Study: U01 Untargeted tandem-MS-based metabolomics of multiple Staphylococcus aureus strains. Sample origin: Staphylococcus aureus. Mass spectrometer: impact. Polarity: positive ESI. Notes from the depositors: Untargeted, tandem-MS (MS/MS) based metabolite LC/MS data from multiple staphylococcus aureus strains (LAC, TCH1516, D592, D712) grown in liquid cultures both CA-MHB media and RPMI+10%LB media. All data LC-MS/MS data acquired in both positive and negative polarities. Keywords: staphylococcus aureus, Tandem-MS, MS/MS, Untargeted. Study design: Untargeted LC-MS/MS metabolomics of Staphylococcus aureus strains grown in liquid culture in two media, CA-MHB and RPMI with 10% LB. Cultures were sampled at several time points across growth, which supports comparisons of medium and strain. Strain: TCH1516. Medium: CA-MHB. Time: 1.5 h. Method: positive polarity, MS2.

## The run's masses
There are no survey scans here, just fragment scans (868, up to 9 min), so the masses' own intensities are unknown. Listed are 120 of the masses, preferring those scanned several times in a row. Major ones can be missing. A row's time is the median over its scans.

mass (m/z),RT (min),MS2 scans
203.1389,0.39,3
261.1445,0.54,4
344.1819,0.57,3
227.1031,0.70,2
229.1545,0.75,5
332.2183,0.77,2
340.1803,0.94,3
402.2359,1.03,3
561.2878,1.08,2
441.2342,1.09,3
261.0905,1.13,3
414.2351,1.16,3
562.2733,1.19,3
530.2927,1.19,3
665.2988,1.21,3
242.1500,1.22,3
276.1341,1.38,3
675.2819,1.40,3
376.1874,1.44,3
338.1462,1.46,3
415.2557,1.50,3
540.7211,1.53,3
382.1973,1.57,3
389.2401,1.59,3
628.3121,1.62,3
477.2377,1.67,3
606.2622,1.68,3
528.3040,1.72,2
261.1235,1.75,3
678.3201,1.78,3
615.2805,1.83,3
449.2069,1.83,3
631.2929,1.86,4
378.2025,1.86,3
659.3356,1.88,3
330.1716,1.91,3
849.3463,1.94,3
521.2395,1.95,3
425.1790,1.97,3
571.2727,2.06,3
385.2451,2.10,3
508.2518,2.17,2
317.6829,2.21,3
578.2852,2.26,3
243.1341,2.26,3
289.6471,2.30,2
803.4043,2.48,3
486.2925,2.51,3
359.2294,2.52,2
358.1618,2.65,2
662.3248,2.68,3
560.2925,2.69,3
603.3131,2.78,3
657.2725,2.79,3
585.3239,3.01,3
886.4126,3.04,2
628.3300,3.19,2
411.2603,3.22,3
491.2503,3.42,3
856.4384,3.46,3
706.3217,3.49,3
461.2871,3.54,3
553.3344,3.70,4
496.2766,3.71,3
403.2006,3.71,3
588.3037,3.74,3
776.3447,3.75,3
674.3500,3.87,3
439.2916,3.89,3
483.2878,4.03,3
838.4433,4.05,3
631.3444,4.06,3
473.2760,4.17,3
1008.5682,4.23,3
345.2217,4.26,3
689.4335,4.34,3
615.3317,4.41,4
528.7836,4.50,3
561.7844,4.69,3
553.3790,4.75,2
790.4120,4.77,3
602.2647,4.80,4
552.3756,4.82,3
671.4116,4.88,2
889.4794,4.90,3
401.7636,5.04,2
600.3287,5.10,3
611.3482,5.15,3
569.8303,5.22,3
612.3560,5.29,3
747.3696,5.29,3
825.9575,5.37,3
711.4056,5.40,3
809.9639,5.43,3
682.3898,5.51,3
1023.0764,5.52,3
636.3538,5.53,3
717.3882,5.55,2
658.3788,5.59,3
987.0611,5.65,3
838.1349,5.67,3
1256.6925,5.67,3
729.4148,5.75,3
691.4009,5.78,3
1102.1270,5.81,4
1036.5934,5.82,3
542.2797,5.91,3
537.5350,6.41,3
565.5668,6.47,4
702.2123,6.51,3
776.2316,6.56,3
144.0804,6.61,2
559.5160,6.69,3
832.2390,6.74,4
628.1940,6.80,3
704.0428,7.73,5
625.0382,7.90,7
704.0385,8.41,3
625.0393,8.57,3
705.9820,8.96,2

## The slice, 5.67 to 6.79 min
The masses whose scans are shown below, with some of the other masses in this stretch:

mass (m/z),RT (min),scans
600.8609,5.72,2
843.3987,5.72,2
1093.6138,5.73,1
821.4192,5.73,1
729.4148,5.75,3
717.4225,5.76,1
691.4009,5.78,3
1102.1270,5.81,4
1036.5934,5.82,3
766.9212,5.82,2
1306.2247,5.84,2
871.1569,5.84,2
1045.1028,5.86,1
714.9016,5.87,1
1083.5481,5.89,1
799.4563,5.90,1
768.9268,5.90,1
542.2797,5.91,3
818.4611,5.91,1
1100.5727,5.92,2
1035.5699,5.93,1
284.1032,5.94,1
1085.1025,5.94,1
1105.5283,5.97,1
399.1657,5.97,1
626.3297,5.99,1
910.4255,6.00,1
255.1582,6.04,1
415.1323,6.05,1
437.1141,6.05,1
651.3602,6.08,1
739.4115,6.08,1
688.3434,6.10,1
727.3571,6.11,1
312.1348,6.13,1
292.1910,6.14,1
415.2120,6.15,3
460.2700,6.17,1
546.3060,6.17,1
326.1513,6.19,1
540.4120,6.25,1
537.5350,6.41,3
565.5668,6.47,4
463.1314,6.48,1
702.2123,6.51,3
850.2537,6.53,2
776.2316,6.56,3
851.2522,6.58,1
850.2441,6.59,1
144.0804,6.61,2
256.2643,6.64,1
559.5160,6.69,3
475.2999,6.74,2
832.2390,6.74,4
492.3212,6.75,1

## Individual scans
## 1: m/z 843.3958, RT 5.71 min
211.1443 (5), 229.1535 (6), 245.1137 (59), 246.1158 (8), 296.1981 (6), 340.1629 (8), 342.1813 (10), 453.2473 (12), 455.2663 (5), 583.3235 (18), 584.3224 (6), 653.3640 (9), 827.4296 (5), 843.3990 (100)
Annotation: Ion formula probably C41H56N8NaO10+. This ion alone may not settle the call. Confidence 0.54.

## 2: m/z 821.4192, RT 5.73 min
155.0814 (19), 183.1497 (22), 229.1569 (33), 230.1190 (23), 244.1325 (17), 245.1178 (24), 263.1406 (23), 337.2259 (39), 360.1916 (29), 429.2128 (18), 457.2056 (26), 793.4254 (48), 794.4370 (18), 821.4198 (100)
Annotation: Ion C41H57N8O10+, likely [M+H]+ of C41H56N8O10; structure open. This scan alone may not settle the call. Confidence 0.72.
Peaks: 793.4254 = C40H57N8O9+ | 337.2259 = C22H29N2O+ | 263.1406 = C19H19O+ | 244.1325 = C15H18NO2+ | 229.1569 = C16H21O+ | 183.1497 = C10H19N2O+ | 155.0814 = C7H11N2O2+

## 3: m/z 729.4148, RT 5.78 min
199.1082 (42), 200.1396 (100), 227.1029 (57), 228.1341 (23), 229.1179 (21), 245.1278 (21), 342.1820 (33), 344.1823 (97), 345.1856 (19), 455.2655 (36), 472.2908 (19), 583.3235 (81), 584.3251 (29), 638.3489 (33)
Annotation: Neutral losses: C3H9NO2 to 638.3489.

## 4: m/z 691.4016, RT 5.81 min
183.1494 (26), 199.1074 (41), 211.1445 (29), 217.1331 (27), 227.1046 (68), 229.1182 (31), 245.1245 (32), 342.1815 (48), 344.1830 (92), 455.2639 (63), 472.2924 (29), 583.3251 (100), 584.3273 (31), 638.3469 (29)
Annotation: No annotation.

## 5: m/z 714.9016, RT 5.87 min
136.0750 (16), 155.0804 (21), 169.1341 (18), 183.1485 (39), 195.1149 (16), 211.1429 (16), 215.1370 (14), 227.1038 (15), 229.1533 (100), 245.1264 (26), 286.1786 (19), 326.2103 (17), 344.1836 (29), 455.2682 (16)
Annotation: Fragments with one fitting formula: 169.1341 C9H17N2O+.

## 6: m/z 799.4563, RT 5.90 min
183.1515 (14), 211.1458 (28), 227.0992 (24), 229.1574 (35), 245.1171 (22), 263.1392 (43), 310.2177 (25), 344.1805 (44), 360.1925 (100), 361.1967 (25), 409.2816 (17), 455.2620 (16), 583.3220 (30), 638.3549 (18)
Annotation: No annotation.

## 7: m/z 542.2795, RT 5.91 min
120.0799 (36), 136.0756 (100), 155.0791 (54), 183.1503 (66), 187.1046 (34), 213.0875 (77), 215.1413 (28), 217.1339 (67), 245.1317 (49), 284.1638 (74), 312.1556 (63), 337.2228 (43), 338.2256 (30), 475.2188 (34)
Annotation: Fragments with one fitting formula: 120.0799 C8H10N+. Possible markers: 120.0799 (phenylalanine immonium).

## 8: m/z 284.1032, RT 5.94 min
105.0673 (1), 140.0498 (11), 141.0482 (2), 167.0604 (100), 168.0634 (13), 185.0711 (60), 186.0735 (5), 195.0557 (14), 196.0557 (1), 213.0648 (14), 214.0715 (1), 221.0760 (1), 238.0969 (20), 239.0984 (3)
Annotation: Tentatively 2-(9H-pyrido[3,4-b]indole-3-carbonylamino)propanoic acid, CC(NC(=O)c1cc2c(cn1)[nH]c1ccccc12)C(=O)O (C15H13N3O3, [M+H]+). Confidence 0.51. Class: Indoles and derivatives.
Peaks: 238.0969 = C14H12N3O+ | 213.0648 = C12H9N2O2+ | 195.0557 = C12H7N2O+ | 185.0711 = C11H9N2O+ | 167.0604 = C11H7N2+ | 140.0498 = C10H6N+
Structure candidates for C15H13N3O3 [M+H]+, most likely first: 0.51 2-(9H-pyrido[3,4-b]indole-3-carbonylamino)propanoic acid, CC(NC(=O)c1cc2c(cn1)[nH]c1ccccc12)C(=O)O | 0.08 CC(NC(=O)c1nccc2c1[nH]c1ccccc12)C(=O)O (in silico) | 0.41 none of these

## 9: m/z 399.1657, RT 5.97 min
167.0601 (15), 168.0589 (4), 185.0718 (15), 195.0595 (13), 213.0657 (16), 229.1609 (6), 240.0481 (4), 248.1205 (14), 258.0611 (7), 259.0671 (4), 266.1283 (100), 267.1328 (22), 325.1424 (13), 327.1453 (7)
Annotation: Ion C20H23N4O5+, likely [M+H]+ of C20H22N4O5; structure open. Confidence 0.94.
Peaks: 327.1453 = C17H19N4O3+ | 266.1283 = C16H16N3O+ | 213.0657 = C12H9N2O2+ | 167.0601 = C11H7N2+
Structure candidates for C20H22N4O5 [M+H]+, most likely first: 0.20 CC(C)C(NC(=O)c1cc2c(cn1)[nH]c1ccccc12)C(=O)NC(CO)C(=O)O (in silico) | 0.80 none of these

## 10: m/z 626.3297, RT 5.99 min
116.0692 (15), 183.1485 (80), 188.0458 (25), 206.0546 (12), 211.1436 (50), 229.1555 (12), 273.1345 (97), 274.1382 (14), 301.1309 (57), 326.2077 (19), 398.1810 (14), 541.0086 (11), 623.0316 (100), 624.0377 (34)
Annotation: Ion C31H44N7O7+, likely [M+H]+ of C31H43N7O7; structure open. Confidence 0.94.
Peaks: 398.1810 = C20H24N5O4+ | 301.1309 = C20H17N2O+ | 273.1345 = C14H17N4O2+ | 211.1436 = C11H19N2O2+ | 206.0546 = C9H8N3O3+ | 183.1485 = C10H19N2O+ | 116.0692 = C5H10NO2+

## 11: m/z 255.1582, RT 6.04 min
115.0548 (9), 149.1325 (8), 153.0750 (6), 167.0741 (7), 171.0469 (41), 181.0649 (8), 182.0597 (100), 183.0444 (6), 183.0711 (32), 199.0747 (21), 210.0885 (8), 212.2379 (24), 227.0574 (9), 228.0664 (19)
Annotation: Fragments with one fitting formula: 149.1325 C11H17+.

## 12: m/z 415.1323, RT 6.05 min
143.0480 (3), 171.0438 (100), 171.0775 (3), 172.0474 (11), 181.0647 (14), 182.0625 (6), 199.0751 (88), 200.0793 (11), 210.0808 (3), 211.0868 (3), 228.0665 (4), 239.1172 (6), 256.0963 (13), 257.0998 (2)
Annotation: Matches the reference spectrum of nafcillin. Formula C21H22N2O5S, ion [M+H]+, structure CCOc1ccc2ccccc2c1C(=O)NC1C(=O)N2C1SC(C)(C)C2C(=O)O.
Peaks: 256.0963 = C15H14NO3+ | 239.1172 = C15H15N2O+ | 211.0868 = C13H11N2O+ | 182.0625 = C9H12NOS+ | 143.0480 = C10H7O+

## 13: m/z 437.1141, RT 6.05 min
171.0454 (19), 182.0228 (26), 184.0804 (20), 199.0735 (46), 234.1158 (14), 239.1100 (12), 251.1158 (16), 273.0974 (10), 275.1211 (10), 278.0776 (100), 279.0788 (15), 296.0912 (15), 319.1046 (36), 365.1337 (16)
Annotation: Appears at about the same time as scan 12, and together they fit one molecule, C21H22N2O5S, as [M+H]+ there and [M+Na]+ here. Tentatively nafcillin, CCOc1ccc2ccccc2c1C(O)=NC1C(=O)N2C1SC(C)(C)C2C(=O)O (C21H22N2O5S, [M+Na]+). Confidence 0.61.
Peaks: 365.1337 = C20H22NaO5+ | 275.1211 = C15H19N2OS+ | 273.0974 = C16H14N2NaO+ | 239.1100 = C13H19O2S+
Structure candidates for C21H22N2O5S [M+Na]+, most likely first: 0.61 nafcillin, CCOc1ccc2ccccc2c1C(O)=NC1C(=O)N2C1SC(C)(C)C2C(=O)O | 0.20 CCOc1ccc2ccccc2c1NC(=O)C1C(=O)N2C1SC(C)(C)C2C(=O)O | 0.19 none of these

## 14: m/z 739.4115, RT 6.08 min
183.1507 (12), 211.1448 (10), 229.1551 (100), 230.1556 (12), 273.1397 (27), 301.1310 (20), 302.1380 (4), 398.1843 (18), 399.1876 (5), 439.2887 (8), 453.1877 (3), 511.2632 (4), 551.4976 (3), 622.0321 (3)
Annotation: Ion C37H55N8O8+, likely [M+H]+ of C37H54N8O8; structure open. Confidence 0.79.
Peaks: 398.1843 = C25H24N3O2+ | 301.1310 = C20H17N2O+ | 229.1551 = C11H21N2O3+ | 211.1448 = C11H19N2O2+

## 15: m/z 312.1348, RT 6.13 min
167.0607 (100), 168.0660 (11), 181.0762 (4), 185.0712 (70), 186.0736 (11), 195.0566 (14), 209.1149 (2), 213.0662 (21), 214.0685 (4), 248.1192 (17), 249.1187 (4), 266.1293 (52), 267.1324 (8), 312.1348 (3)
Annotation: Tentatively CC(C)C(NC(=O)c1cc2c(cn1)[nH]c1ccccc12)C(=O)O (C17H17N3O3, [M+H]+). Confidence 0.58.
Peaks: 312.1348 = C17H18N3O3+ (precursor) | 266.1293 = C16H16N3O+ | 213.0662 = C12H9N2O2+ | 185.0712 = C11H9N2O+ | 181.0762 = C12H9N2+ | 167.0607 = C11H7N2+
Structure candidates for C17H17N3O3 [M+H]+, most likely first: 0.58 CC(C)C(NC(=O)c1cc2c(cn1)[nH]c1ccccc12)C(=O)O | 0.05 CC(C)C(NC(=O)c1nccc2c1[nH]c1ccccc12)C(=O)O (in silico) | 0.37 none of these

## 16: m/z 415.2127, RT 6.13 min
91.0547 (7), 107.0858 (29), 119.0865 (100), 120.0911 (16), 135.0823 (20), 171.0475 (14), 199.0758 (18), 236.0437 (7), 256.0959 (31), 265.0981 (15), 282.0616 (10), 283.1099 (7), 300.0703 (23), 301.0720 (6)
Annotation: Ion C24H31O6+, likely [M+H]+ of C24H30O6; structure open.

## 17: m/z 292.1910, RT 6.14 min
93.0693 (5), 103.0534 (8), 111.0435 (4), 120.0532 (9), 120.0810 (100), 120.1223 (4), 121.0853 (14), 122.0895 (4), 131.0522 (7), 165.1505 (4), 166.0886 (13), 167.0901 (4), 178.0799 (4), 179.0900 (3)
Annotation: Ion formula probably C17H26NO3+. The call may need more than this one scan. Confidence 0.63.
Peaks: 120.0810 = C8H10N+ | 103.0534 = C8H7+ | 93.0693 = C7H9+
Structure candidates for C17H25NO3 [M+H]+, most likely first: 0.10 Phe-C8:0, CCCCCCCC(=O)NC(Cc1ccccc1)C(=O)O | 0.90 none of these

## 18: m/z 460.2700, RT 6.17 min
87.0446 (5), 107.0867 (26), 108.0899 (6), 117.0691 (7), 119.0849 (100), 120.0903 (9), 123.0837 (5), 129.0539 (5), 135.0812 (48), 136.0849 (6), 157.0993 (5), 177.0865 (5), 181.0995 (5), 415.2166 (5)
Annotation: Ion formula C26H38NO6+; adduct and structure open. This scan alone may not settle the call. Confidence 0.96.
Peaks: 181.0995 = C14H13+ | 157.0993 = C12H13+ | 129.0539 = C6H9O3+ | 119.0849 = C9H11+ | 117.0691 = C9H9+ | 87.0446 = C4H7O2+

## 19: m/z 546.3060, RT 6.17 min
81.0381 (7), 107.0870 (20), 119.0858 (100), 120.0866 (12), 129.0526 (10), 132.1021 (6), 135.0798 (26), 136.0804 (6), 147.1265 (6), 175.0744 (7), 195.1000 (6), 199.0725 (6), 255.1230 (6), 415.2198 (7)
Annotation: Fragments with one fitting formula: 132.1021 C6H14NO2+, 119.0858 C9H11+.

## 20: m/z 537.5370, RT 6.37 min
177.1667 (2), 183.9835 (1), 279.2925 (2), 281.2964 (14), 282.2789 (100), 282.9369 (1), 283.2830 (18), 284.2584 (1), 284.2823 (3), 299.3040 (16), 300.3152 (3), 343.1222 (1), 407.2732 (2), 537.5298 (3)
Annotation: [M+H]+ of C34H68N2O2; a weak lead is N-[2-(hexadecanoylamino)ethyl]hexadecanamide, CCCCCCCCCCCCCCCC(=O)NCCNC(=O)CCCCCCCCCCCCCCC or something close to it. Confidence 0.67.
Peaks: 537.5298 = C34H69N2O2+ (precursor) | 299.3040 = C18H39N2O+ | 282.2789 = C18H36NO+

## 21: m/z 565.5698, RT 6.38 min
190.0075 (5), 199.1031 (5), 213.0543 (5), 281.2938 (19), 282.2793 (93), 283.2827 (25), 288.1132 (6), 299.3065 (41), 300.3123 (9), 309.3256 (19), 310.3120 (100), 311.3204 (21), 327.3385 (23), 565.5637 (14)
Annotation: Ion formula C36H73N2O2+; adduct and structure open. This scan alone may not settle the call. Confidence 0.98.
Peaks: 565.5637 = C36H73N2O2+ (precursor) | 309.3256 = C20H41N2+ | 299.3065 = C18H39N2O+ | 282.2793 = C18H36NO+ | 281.2938 = C18H37N2+

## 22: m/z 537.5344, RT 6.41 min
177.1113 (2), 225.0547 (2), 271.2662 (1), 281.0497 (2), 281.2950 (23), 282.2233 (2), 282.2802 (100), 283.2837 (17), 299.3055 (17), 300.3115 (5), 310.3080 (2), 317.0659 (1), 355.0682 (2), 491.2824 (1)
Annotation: [M+H]+ of C34H68N2O2; a weak lead is N-[2-(hexadecanoylamino)ethyl]hexadecanamide, CCCCCCCCCCCCCCCC(=O)NCCNC(=O)CCCCCCCCCCCCCCC or something close to it. Confidence 0.68. Class: Fatty Acyls.
Peaks: 299.3055 = C18H39N2O+ | 282.2802 = C18H36NO+ | 281.2950 = C18H37N2+

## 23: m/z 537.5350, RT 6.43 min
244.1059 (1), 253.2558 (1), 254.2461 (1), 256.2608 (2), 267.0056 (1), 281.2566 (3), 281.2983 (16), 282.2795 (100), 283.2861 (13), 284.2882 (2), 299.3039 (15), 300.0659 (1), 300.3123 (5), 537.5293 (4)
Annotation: [M+H]+ of C34H68N2O2; a weak lead is N-[2-(hexadecanoylamino)ethyl]hexadecanamide, CCCCCCCCCCCCCCCC(=O)NCCNC(=O)CCCCCCCCCCCCCCC or something close to it. Confidence 0.68. Class: Fatty Acyls.
Peaks: 537.5293 = C34H69N2O2+ (precursor) | 299.3039 = C18H39N2O+ | 282.2795 = C18H36NO+

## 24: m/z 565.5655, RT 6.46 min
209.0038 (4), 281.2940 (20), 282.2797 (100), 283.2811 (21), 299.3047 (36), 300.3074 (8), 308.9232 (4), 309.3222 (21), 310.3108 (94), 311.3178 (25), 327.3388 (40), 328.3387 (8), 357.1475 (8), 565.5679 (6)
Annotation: Likely N-[2-(hexadecanoylamino)ethyl]octadecanamide, CCCCCCCCCCCCCCCCCC(=O)NCCNC(=O)CCCCCCCCCCCCCCC or a close isomer (C36H72N2O2, [M+H]+). Confidence 0.72.
Peaks: 565.5679 = C36H73N2O2+ (precursor) | 310.3108 = C20H40NO+ | 309.3222 = C20H41N2+ | 299.3047 = C18H39N2O+ | 282.2797 = C18H36NO+ | 281.2940 = C18H37N2+

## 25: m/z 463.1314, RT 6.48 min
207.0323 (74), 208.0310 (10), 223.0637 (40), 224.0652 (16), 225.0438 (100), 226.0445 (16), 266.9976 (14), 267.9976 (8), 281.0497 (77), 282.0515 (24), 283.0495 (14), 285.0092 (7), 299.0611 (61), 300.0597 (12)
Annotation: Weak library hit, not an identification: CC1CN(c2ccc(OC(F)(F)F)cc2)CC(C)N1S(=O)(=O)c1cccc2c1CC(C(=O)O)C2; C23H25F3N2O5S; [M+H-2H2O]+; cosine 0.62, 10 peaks.

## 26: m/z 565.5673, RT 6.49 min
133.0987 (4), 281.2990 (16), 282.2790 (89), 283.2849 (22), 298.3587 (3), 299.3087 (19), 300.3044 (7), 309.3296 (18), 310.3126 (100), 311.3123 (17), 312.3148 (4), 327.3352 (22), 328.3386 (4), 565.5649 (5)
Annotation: Ion formula C36H73N2O2+; adduct and structure open. This scan alone may not settle the call.

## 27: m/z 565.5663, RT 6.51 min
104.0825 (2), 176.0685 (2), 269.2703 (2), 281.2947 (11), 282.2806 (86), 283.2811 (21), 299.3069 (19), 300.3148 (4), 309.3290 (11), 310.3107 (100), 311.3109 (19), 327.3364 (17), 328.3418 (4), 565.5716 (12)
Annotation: Ion formula C36H73N2O2+; adduct and structure open. This scan alone may not settle the call.

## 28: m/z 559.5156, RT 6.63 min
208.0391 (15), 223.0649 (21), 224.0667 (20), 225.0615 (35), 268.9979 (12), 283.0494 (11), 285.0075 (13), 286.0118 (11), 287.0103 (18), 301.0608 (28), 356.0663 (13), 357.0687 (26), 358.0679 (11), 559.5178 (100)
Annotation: Ion formula C34H68N2NaO2+; adduct and structure open. This ion alone may not settle the call.

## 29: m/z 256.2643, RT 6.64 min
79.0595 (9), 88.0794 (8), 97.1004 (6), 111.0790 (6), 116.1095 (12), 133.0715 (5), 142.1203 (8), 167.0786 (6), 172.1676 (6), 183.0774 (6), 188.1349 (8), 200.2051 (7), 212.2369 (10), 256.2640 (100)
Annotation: Ion formula probably C16H34NO+. This scan alone may not settle the call.

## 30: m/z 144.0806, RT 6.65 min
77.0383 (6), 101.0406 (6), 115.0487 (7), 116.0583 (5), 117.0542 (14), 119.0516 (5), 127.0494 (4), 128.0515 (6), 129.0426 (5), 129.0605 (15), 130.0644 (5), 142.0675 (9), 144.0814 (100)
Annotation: Ion formula C10H10N+; adduct and structure open.

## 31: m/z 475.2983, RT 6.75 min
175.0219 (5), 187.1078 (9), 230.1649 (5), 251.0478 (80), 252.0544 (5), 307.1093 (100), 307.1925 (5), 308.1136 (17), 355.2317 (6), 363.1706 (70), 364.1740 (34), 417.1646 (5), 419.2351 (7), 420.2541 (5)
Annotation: Ion C28H44O4P+, likely [M+H]+ of C28H43O4P; structure open. Confidence 0.89. Class: Organic phosphoric acids and derivatives.
Peaks: 419.2351 = C24H36O4P+ | 363.1706 = C20H28O4P+ | 307.1093 = C16H20O4P+

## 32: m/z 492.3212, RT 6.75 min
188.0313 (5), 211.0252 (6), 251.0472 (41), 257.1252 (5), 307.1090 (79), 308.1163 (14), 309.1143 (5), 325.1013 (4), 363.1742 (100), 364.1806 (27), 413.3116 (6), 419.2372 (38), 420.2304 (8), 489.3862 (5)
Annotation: Ion formula C28H47NO4P+; adduct and structure open.

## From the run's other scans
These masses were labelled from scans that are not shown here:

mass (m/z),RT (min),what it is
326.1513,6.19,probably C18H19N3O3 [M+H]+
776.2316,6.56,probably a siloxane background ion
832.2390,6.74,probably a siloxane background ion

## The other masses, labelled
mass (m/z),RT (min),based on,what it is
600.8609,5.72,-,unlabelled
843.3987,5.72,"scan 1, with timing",probably [M+Na]+ of the molecule that gives 821.4192 (C41H56N8O10)
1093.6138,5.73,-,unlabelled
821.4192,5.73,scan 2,probably C41H56N8O10 [M+H]+
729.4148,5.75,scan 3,unlabelled
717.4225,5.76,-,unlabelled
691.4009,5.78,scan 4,unlabelled
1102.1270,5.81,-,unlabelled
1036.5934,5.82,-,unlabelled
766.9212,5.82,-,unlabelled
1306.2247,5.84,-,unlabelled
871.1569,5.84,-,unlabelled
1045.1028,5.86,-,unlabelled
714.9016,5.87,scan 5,unlabelled
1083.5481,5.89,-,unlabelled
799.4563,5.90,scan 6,unlabelled
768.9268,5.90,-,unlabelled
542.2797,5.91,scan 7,unlabelled
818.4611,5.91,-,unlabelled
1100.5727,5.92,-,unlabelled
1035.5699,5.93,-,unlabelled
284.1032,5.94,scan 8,"tentatively 2-(9H-pyrido[3,4-b]indole-3-carbonylamino)propanoic acid, C15H13N3O3 [M+H]+"
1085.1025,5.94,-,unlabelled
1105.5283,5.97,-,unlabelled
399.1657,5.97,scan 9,probably C20H22N4O5 [M+H]+
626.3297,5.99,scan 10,probably C31H43N7O7 [M+H]+
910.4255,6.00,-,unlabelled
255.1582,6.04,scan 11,unlabelled
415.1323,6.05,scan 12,"putatively nafcillin, C21H22N2O5S [M+H]+"
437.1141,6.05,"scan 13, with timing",probably [M+Na]+ of the molecule that gives 415.1323 (putatively nafcillin)
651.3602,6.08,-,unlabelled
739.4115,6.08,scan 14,probably C37H54N8O8 [M+H]+
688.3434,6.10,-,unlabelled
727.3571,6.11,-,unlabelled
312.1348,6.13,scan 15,"tentatively CC(C)C(NC(=O)c1cc2c(cn1)[nH]c1ccccc12)C(=O)O, C17H17N3O3 [M+H]+"
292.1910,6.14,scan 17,tentatively C17H26NO3+
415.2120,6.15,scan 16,probably C24H30O6 [M+H]+
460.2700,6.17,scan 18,probably C26H38NO6+
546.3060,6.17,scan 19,unlabelled
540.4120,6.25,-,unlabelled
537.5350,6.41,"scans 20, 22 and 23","tentatively N-[2-(hexadecanoylamino)ethyl]hexadecanamide or an isomer, C34H68N2O2 [M+H]+, usually a lab contaminant"
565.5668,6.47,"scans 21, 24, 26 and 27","likely N-[2-(hexadecanoylamino)ethyl]octadecanamide or an isomer, C36H72N2O2 [M+H]+, usually a lab contaminant"
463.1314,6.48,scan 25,unlabelled
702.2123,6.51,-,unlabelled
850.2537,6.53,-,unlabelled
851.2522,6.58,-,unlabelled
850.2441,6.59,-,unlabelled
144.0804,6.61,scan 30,probably C10H10N+
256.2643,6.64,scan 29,tentatively C16H34NO+
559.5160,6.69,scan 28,probably C34H68N2NaO2+
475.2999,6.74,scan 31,probably C28H43O4P [M+H]+
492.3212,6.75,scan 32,probably C28H47NO4P+

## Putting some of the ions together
- At 5.73 min, 2 masses probably come from one molecule, C41H56N8O10: 821.4192 [M+H]+ and 843.3987 [M+Na]+.
- At 6.05 min, 2 masses probably come from one molecule, putatively nafcillin (C21H22N2O5S): 415.1323 [M+H]+ and 437.1141 [M+Na]+.